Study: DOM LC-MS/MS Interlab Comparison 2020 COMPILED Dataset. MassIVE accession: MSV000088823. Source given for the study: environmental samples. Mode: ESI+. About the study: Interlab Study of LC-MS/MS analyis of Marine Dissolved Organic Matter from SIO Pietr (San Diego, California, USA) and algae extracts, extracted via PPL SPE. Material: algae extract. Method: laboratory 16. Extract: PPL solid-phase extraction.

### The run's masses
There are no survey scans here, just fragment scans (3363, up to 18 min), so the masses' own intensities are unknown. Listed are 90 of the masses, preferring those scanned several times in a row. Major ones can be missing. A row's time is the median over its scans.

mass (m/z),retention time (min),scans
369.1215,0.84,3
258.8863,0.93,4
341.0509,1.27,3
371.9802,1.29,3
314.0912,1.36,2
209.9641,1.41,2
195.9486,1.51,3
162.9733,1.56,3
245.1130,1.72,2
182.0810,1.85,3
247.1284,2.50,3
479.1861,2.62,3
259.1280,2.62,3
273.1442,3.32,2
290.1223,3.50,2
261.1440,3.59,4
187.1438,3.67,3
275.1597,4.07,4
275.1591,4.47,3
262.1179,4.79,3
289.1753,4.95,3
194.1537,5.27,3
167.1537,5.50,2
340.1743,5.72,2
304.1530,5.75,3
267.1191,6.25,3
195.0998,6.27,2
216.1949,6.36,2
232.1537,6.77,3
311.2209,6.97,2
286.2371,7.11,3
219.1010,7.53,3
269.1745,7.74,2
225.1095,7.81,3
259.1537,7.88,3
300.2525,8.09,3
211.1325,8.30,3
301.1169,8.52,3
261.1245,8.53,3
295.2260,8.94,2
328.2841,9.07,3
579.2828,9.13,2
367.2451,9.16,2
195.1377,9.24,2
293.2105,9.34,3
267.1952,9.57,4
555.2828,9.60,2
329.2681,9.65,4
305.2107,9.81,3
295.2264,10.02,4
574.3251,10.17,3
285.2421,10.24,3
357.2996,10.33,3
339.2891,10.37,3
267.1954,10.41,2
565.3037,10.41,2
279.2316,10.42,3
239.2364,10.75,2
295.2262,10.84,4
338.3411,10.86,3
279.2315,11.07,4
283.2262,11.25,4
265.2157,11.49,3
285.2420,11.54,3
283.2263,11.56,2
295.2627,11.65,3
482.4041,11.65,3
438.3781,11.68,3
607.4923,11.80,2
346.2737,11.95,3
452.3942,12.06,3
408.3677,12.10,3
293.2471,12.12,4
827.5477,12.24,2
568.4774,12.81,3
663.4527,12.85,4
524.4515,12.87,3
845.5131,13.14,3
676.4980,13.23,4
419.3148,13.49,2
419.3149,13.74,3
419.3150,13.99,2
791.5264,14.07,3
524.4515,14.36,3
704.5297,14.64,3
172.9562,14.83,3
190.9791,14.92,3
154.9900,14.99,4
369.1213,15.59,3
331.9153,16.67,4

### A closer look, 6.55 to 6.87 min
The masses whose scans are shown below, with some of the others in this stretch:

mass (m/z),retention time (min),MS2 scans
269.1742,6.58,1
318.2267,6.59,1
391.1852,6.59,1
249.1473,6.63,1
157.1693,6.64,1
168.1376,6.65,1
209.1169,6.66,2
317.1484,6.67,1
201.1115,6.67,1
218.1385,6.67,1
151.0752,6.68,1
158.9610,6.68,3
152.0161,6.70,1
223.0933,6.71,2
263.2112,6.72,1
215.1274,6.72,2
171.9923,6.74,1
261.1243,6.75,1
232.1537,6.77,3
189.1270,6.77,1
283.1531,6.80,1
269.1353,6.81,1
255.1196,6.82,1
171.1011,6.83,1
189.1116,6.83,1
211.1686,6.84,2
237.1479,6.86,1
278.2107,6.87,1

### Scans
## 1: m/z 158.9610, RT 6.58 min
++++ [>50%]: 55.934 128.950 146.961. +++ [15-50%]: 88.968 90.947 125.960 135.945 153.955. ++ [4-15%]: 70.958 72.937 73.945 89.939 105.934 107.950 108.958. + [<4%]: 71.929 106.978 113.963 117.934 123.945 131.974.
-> Reads as inorganic or metal-containing ion. Estimated probability 0.80.

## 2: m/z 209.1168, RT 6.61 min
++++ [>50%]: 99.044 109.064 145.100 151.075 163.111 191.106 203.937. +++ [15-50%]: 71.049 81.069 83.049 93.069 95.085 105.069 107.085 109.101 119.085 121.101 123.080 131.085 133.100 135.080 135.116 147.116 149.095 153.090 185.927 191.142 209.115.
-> Composition C12H17O3+; not identified further. Estimated probability 1.00.
Fragment ions: 71.049 = C4H7O+ (C8H10O2 lost); 81.069 = C6H9+ (C6H8O3 lost); 83.049 = C5H7O+ (C7H10O2 lost); 93.069 = C7H9+ (C5H8O3 lost); 95.085 = C7H11+ (C5H6O3 lost); 99.044 = C5H7O2+ (C7H10O lost); 105.069 = C8H9+ (C4H8O3 lost); 107.085 = C8H11+ (C4H6O3 lost); 109.064 = C7H9O+ (C5H8O2 lost); 109.101 = C8H13+ (C4H4O3 lost); 119.085 = C9H11+ (C3H6O3 lost); 121.101 = C9H13+ (C3H4O3 lost); 123.080 = C8H11O+ (C4H6O2 lost); 131.085 = C10H11+ (C2H6O3 lost); 133.100 = C10H13+ (C2H4O3 lost); 135.080 = C9H11O+ (C3H6O2 lost); 135.116 = C10H15+ (C2H2O3 lost); 145.100 = C11H13+ (CH2O2 + H2O lost); 147.116 = C11H15+ (CH2O3 lost); 149.095 = C10H13O+ (C2H4O2 lost); 151.075 = C9H11O2+ (C3H6O lost); 153.090 = C9H13O2+ (C3H4O lost); 163.111 = C11H15O+ (CH2O2 lost); 191.106 = C12H15O2+ (H2O lost); 209.115 = C12H17O3+ (precursor)

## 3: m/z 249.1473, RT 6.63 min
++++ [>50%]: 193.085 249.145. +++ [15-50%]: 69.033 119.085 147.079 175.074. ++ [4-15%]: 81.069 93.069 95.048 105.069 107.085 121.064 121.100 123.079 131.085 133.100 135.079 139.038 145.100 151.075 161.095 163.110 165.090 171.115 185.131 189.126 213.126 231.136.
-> Losses from the precursor: H2O to 231.136, 2 H2O to 213.126, C4H8 to 193.085, C2H4O2 to 189.126. Formula candidates: C15H21O3+, score 0.87. If C15H21O3+: assigned ions: 193.085 C11H13O3+, 189.126 C13H17O+, 185.131 C14H17+, 175.074 C11H11O2+, 165.090 C10H13O2+, 163.110 C11H15O+, 161.095 C11H13O+, 151.075 C9H11O2+, 147.079 C10H11O+, 145.100 C11H13+, 139.038 C7H7O3+, 135.079 C9H11O+, 133.100 C10H13+, 131.085 C10H11+, 123.079 C8H11O+, 121.100 C9H13+, 121.064 C8H9O+, 119.085 C9H11+, 107.085 C8H11+, 105.069 C8H9+, 95.048 C6H7O+, 93.069 C7H9+, 81.069 C6H9+, 69.033 C4H5O+.

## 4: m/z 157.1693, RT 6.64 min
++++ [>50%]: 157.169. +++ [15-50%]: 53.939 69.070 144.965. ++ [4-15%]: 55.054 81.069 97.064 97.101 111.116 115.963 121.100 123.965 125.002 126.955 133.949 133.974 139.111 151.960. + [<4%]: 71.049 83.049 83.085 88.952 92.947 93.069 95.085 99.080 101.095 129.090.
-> Ion formula probably C9H21N2+.

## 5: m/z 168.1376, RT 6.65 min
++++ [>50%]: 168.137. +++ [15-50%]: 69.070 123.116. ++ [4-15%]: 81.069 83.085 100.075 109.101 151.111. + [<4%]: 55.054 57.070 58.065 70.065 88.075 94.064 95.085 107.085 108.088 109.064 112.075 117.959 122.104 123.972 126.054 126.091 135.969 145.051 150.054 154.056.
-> Composition C10H18NO+; not identified further. Estimated probability 1.00.
Fragment ions: 55.054 = C4H7+ (C6H11NO lost); 57.070 = C4H9+ (C6H9NO lost); 58.065 = C3H8N+ (C7H10O lost); 69.070 = C5H9+ (C5H9NO lost); 70.065 = C4H8N+ (C6H10O lost); 81.069 = C6H9+ (C4H9NO lost); 83.085 = C6H11+ (C4H7NO lost); 88.075 = C4H10NO+ (C6H8 lost); 94.064 = C6H8N+ (C4H10O lost); 95.085 = C7H11+ (C3H7NO lost); 100.075 = C5H10NO+ (C5H8 lost); 107.085 = C8H11+ (C2H7NO lost); 109.064 = C7H9O+ (C3H9N lost); 109.101 = C8H13+ (C2H5NO lost); 112.075 = C6H10NO+ (C4H8 lost); 123.116 = C9H15+ (CH3NO lost); 126.091 = C7H12NO+ (C3H6 lost); 151.111 = C10H15O+ (NH3 lost); 168.137 = C10H18NO+ (precursor)

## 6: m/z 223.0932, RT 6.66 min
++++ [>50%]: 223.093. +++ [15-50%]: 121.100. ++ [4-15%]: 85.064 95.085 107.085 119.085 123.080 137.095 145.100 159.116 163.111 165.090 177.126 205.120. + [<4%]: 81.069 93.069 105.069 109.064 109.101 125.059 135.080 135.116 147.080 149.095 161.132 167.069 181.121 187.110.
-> C10H16NaO4+; most likely C10H16O4 as [M+Na]+. No structure assigned. Estimated probability 0.80.
Fragment ions: 81.069 = C6H9+ (C4H7NaO4 lost); 85.064 = C5H9O+ (C5H7NaO3 lost); 93.069 = C7H9+ (C3H7NaO4 lost); 95.085 = C7H11+ (C3H5NaO4 lost); 105.069 = C8H9+; 107.085 = C8H11+ (C2H5NaO4 lost); 109.064 = C7H9O+ (C3H7NaO3 lost); 109.101 = C8H13+ (C2H3NaO4 lost); 119.085 = C9H11+; 121.100 = C9H13+ (CH3NaO4 lost); 123.080 = C8H11O+ (C2H5NaO3 lost); 125.059 = C7H9O2+ (C3H7NaO2 lost); 135.080 = C9H11O+; 137.095 = C9H13O+ (CH3NaO3 lost); 147.080 = C10H11O+; 149.095 = C10H13O+; 165.090 = C10H13O2+; 167.069 = C9H11O3+; 223.093 = C10H16NaO4+ (precursor)

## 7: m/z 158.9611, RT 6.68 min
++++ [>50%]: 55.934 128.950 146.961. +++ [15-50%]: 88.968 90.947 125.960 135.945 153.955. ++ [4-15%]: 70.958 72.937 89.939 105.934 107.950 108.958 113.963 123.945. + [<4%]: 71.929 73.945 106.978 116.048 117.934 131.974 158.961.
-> Reads as inorganic or metal-containing ion. Estimated probability 0.80.

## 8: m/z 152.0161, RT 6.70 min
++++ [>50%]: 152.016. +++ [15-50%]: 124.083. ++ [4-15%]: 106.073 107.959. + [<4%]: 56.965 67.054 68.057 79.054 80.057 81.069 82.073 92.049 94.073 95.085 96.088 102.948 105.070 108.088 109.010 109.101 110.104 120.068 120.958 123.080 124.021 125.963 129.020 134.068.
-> Losses from the precursor: CO to 124.021. Fragments with one fitting formula: 92.049 C6H6N+.

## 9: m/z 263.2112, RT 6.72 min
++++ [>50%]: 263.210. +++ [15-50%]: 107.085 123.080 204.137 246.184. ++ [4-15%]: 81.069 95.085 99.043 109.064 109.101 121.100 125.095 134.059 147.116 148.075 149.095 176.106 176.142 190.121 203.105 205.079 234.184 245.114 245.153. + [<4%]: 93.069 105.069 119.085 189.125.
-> Composition C16H27N2O+; not identified further. Estimated probability 0.94.
Fragment ions: 81.069 = C6H9+ (C10H18N2O lost); 93.069 = C7H9+ (C9H18N2O lost); 95.085 = C7H11+ (C9H16N2O lost); 105.069 = C8H9+ (C8H18N2O lost); 107.085 = C8H11+ (C8H16N2O lost); 109.064 = C7H9O+ (C9H18N2 lost); 109.101 = C8H13+ (C8H14N2O lost); 119.085 = C9H11+ (C7H16N2O lost); 121.100 = C9H13+ (C7H14N2O lost); 123.080 = C8H11O+ (C8H16N2 lost); 125.095 = C8H13O+ (C8H14N2 lost); 134.059 = C8H8NO+ (C8H19N lost); 147.116 = C11H15+ (C5H12N2O lost); 148.075 = C9H10NO+ (C7H17N lost); 149.095 = C10H13O+ (C6H14N2 lost); 176.106 = C11H14NO+ (C5H13N lost); 176.142 = C12H18N+ (C4H9NO lost); 190.121 = C12H16NO+ (C4H11N lost); 204.137 = C13H18NO+ (C3H9N lost); 234.184 = C15H24NO+ (CH3N lost); 246.184 = C16H24NO+ (NH3 lost); 263.210 = C16H27N2O+ (precursor)

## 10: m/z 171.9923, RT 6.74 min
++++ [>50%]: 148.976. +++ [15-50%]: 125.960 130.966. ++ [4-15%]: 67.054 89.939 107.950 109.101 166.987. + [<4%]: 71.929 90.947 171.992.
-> Reads as inorganic or metal-containing ion. Estimated probability 0.80.

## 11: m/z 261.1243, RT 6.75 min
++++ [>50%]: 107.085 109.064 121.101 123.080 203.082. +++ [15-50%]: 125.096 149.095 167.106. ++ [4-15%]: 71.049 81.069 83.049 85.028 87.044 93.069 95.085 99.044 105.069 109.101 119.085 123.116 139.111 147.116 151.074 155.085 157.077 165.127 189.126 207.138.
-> Formula candidates: C12H22O4P+, score 0.80; C17H18NaO+, score 0.10. If right, neutral C12H21O4P, [M+H]+. If C12H22O4P+: peaks explained: 203.082 C9H16O3P+, 165.127 C11H17O+, 155.085 C12H11+, 149.095 C10H13O+, 147.116 C11H15+, 139.111 C9H15O+, 125.096 C8H13O+, 123.116 C9H15+, 123.080 C8H11O+, 121.101 C9H13+, 119.085 C9H11+, 109.101 C8H13+, 109.064 C7H9O+, 107.085 C8H11+, 105.069 C8H9+, 95.085 C7H11+, 93.069 C7H9+, 83.049 C5H7O+, 81.069 C6H9+, 71.049 C4H7O+.

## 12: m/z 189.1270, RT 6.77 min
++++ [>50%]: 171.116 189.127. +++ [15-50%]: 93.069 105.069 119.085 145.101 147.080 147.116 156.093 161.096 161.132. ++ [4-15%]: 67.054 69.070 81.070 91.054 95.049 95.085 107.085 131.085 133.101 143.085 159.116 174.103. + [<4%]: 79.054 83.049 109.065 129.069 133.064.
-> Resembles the [M+H-H2O]+ spectrum of 3-(2-methylpropyl)-3a,4,5,6-tetrahydro-2-benzofuran-1(3h)-one (CC(C)CC1OC(=O)C2=CCCCC21, m/z 177.1274); the precursor differs by +C. That gives C13H17O+. The link is tentative.
Fragment ions: 67.054 = C5H7+ (C8H10O lost); 69.070 = C5H9+ (C8H8O lost); 79.054 = C6H7+ (C7H10O lost); 81.070 = C6H9+ (C7H8O lost); 83.049 = C5H7O+ (C8H10 lost); 91.054 = C7H7+ (C6H10O lost); 93.069 = C7H9+ (C6H8O lost); 95.049 = C6H7O+ (C7H10 lost); 95.085 = C7H11+ (C6H6O lost); 105.069 = C8H9+ (C5H8O lost); 107.085 = C8H11+ (C5H6O lost); 109.065 = C7H9O+ (C6H8 lost); 119.085 = C9H11+ (C4H6O lost); 129.069 = C10H9+ (C3H8O lost); 131.085 = C10H11+ (C3H6O lost); 133.064 = C9H9O+ (C4H8 lost); 133.101 = C10H13+ (C3H4O lost); 143.085 = C11H11+ (C2H6O lost); 145.101 = C11H13+ (C2H4O lost); 147.080 = C10H11O+ (C3H6 lost); 147.116 = C11H15+ (C2H2O lost); 156.093 = C12H12+•; 159.116 = C12H15+ (CH2O lost); 161.096 = C11H13O+ (C2H4 lost); 161.132 = C12H17+ (CO lost); 171.116 = C13H15+ (H2O lost); 189.127 = C13H17O+ (precursor)

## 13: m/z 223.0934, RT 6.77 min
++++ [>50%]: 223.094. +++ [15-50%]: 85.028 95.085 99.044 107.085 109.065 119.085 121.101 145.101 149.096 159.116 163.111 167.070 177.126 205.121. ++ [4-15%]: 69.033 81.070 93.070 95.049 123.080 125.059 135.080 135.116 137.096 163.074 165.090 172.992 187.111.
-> C10H16NaO4+; most likely C10H16O4 as [M+Na]+. No structure assigned. Estimated probability 0.73.
Fragment ions: 69.033 = C4H5O+ (C6H11NaO3 lost); 81.070 = C6H9+ (C4H7NaO4 lost); 85.028 = C4H5O2+ (C6H11NaO2 lost); 93.070 = C7H9+ (C3H7NaO4 lost); 95.049 = C6H7O+ (C4H9NaO3 lost); 95.085 = C7H11+ (C3H5NaO4 lost); 99.044 = C5H7O2+ (C5H9NaO2 lost); 107.085 = C8H11+ (C2H5NaO4 lost); 109.065 = C7H9O+ (C3H7NaO3 lost); 119.085 = C9H11+; 121.101 = C9H13+ (CH3NaO4 lost); 123.080 = C8H11O+ (C2H5NaO3 lost); 125.059 = C7H9O2+ (C3H7NaO2 lost); 135.080 = C9H11O+; 137.096 = C9H13O+ (CH3NaO3 lost); 149.096 = C10H13O+; 163.074 = C10H11O2+; 165.090 = C10H13O2+; 167.070 = C9H11O3+; 223.094 = C10H16NaO4+ (precursor)

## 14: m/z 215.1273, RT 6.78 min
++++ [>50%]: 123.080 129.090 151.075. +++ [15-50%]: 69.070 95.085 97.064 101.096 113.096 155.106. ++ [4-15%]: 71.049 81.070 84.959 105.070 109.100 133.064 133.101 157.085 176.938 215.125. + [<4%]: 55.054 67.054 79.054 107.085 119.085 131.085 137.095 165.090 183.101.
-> C11H19O4+; most likely C11H18O4 as [M+H]+. No structure assigned. A better scan would help confirm this. Estimated probability 0.83.
Fragment ions: 69.070 = C5H9+ (C6H10O4 lost); 71.049 = C4H7O+ (C7H12O3 lost); 81.070 = C6H9+ (C5H10O4 lost); 95.085 = C7H11+ (C4H8O4 lost); 97.064 = C6H9O+ (C5H10O3 lost); 101.096 = C6H13O+ (C5H6O3 lost); 105.070 = C8H9+; 109.100 = C8H13+ (C3H6O4 lost); 113.096 = C7H13O+ (C4H6O3 lost); 123.080 = C8H11O+ (C3H8O3 lost); 129.090 = C7H13O2+ (C4H6O2 lost); 133.064 = C9H9O+; 133.101 = C10H13+; 151.075 = C9H11O2+; 155.106 = C9H15O2+ (C2H4O2 lost); 157.085 = C8H13O3+ (C3H6O lost); 215.125 = C11H19O4+ (precursor)

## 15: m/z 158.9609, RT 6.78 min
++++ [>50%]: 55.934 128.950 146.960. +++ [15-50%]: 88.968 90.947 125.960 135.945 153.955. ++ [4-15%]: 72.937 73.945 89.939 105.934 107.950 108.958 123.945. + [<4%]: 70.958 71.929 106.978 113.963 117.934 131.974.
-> Reads as inorganic or metal-containing ion. Estimated probability 0.80.

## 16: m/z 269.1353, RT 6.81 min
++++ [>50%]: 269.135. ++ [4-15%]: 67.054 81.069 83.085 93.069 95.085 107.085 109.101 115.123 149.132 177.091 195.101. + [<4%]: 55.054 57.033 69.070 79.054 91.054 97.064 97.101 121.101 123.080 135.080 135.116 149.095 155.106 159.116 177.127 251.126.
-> Ion formula probably C12H22NaO5+. Another ion of the same compound would help confirm this. Estimated probability 0.86.
Fragment ions: 55.054 = C4H7+; 57.033 = C3H5O+; 67.054 = C5H7+; 69.070 = C5H9+; 79.054 = C6H7+; 81.069 = C6H9+ (C6H13NaO5 lost); 83.085 = C6H11+ (C6H11NaO5 lost); 91.054 = C7H7+; 93.069 = C7H9+; 95.085 = C7H11+ (C5H11NaO5 lost); 97.064 = C6H9O+ (C6H13NaO4 lost); 97.101 = C7H13+ (C5H9NaO5 lost); 107.085 = C8H11+; 109.101 = C8H13+ (C4H9NaO5 lost); 121.101 = C9H13+; 123.080 = C8H11O+; 135.080 = C9H11O+; 135.116 = C10H15+; 149.095 = C10H13O+; 149.132 = C11H17+; 155.106 = C9H15O2+ (C3H7NaO3 lost); 177.091 = C11H13O2+; 177.127 = C12H17O+; 195.101 = C11H15O3+; 251.126 = C12H20NaO4+ (H2O lost); 269.135 = C12H22NaO5+ (precursor)

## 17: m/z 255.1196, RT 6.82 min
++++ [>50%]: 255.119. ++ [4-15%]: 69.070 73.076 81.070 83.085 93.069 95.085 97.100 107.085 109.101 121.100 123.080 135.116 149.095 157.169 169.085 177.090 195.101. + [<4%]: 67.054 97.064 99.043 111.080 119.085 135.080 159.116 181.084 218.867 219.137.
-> C11H20NaO5+; most likely C11H20O5 as [M+Na]+. No structure assigned. Another ion of the same compound would help confirm this. Estimated probability 0.72.
Fragment ions: 67.054 = C5H7+ (C6H13NaO5 lost); 69.070 = C5H9+ (C6H11NaO5 lost); 81.070 = C6H9+ (C5H11NaO5 lost); 83.085 = C6H11+ (C5H9NaO5 lost); 93.069 = C7H9+; 95.085 = C7H11+ (C4H9NaO5 lost); 97.064 = C6H9O+ (C5H11NaO4 lost); 97.100 = C7H13+ (C4H7NaO5 lost); 99.043 = C5H7O2+ (C6H13NaO3 lost); 107.085 = C8H11+; 109.101 = C8H13+ (C3H7NaO5 lost); 111.080 = C7H11O+ (C4H9NaO4 lost); 119.085 = C9H11+; 121.100 = C9H13+; 123.080 = C8H11O+; 135.080 = C9H11O+; 135.116 = C10H15+; 149.095 = C10H13O+; 169.085 = C9H13O3+; 177.090 = C11H13O2+; 195.101 = C11H15O3+; 255.119 = C11H20NaO5+ (precursor)

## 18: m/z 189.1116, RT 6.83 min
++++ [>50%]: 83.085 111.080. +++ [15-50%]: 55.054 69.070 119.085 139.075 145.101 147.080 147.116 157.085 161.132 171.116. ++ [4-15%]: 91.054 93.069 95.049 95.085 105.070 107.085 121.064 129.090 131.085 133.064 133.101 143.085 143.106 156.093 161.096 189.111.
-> C9H17O4+; most likely C9H16O4 as [M+H]+. No structure assigned. Estimated probability 0.97.
Chance of each structure for C9H16O4 [M+H]+: Suberic acid monomethyl ester, COC(=O)CCCCCCC(=O)O 8%; Azelaic acid, O=C(O)CCCCCCCC(=O)O 4%; none of these 88%
Fragment ions: 55.054 = C4H7+ (C5H10O4 lost); 69.070 = C5H9+ (C4H8O4 lost); 83.085 = C6H11+ (C3H6O4 lost); 91.054 = C7H7+; 93.069 = C7H9+; 95.049 = C6H7O+; 95.085 = C7H11+ (C2H6O4 lost); 105.070 = C8H9+; 107.085 = C8H11+; 111.080 = C7H11O+ (C2H6O3 lost); 121.064 = C8H9O+; 129.090 = C7H13O2+ (C2H4O2 lost); 139.075 = C8H11O2+; 143.106 = C8H15O2+ (CH2O2 lost); 157.085 = C8H13O3+ (CH4O lost); 189.111 = C9H17O4+ (precursor)

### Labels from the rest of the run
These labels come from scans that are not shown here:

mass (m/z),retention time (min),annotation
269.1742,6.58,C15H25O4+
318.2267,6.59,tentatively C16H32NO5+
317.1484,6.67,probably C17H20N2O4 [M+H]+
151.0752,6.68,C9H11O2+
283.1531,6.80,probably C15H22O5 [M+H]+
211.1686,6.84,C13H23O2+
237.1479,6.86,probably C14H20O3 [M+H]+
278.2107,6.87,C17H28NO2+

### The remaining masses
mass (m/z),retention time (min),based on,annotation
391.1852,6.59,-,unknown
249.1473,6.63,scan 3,unknown
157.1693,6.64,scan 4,tentatively C9H21N2+
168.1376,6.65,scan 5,C10H18NO+
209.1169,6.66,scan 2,C12H17O3+
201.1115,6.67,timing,probably [M+H]+ of the molecule that gives 223.0933 (C10H16O4)
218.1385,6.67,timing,probably [M+NH4]+ of the molecule that gives 223.0933 (C10H16O4)
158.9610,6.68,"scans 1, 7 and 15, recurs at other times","probably an inorganic or metal-containing ion (perhaps background, or a peak's tail)"
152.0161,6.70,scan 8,unknown
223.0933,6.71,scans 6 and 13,probably C10H16O4 [M+Na]+
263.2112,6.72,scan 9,C16H27N2O+
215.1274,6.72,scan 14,probably C11H18O4 [M+H]+
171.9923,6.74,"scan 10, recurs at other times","probably an inorganic or metal-containing ion (perhaps background, or a peak's tail)"
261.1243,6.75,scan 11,unknown
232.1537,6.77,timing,probably [M+NH4]+ of the molecule that gives 215.1274 (C11H18O4)
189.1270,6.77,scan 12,C13H17O+
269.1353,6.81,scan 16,tentatively C12H22NaO5+
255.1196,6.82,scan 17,probably C11H20O5 [M+Na]+
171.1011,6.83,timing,probably [M+H-H2O]+ of the molecule that gives 189.1116 (C9H16O4)
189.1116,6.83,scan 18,probably C9H16O4 [M+H]+

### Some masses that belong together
- At 6.71 min, 3 masses probably come from one molecule, C10H16O4: 223.0933 [M+Na]+, 201.1115 [M+H]+ and 218.1385 [M+NH4]+.
- At 6.72 min, 2 masses probably come from one molecule, C11H18O4: 215.1274 [M+H]+ and 232.1537 [M+NH4]+.
- At 6.83 min, 2 masses probably come from one molecule, C9H16O4: 189.1116 [M+H]+ and 171.1011 [M+H-H2O]+.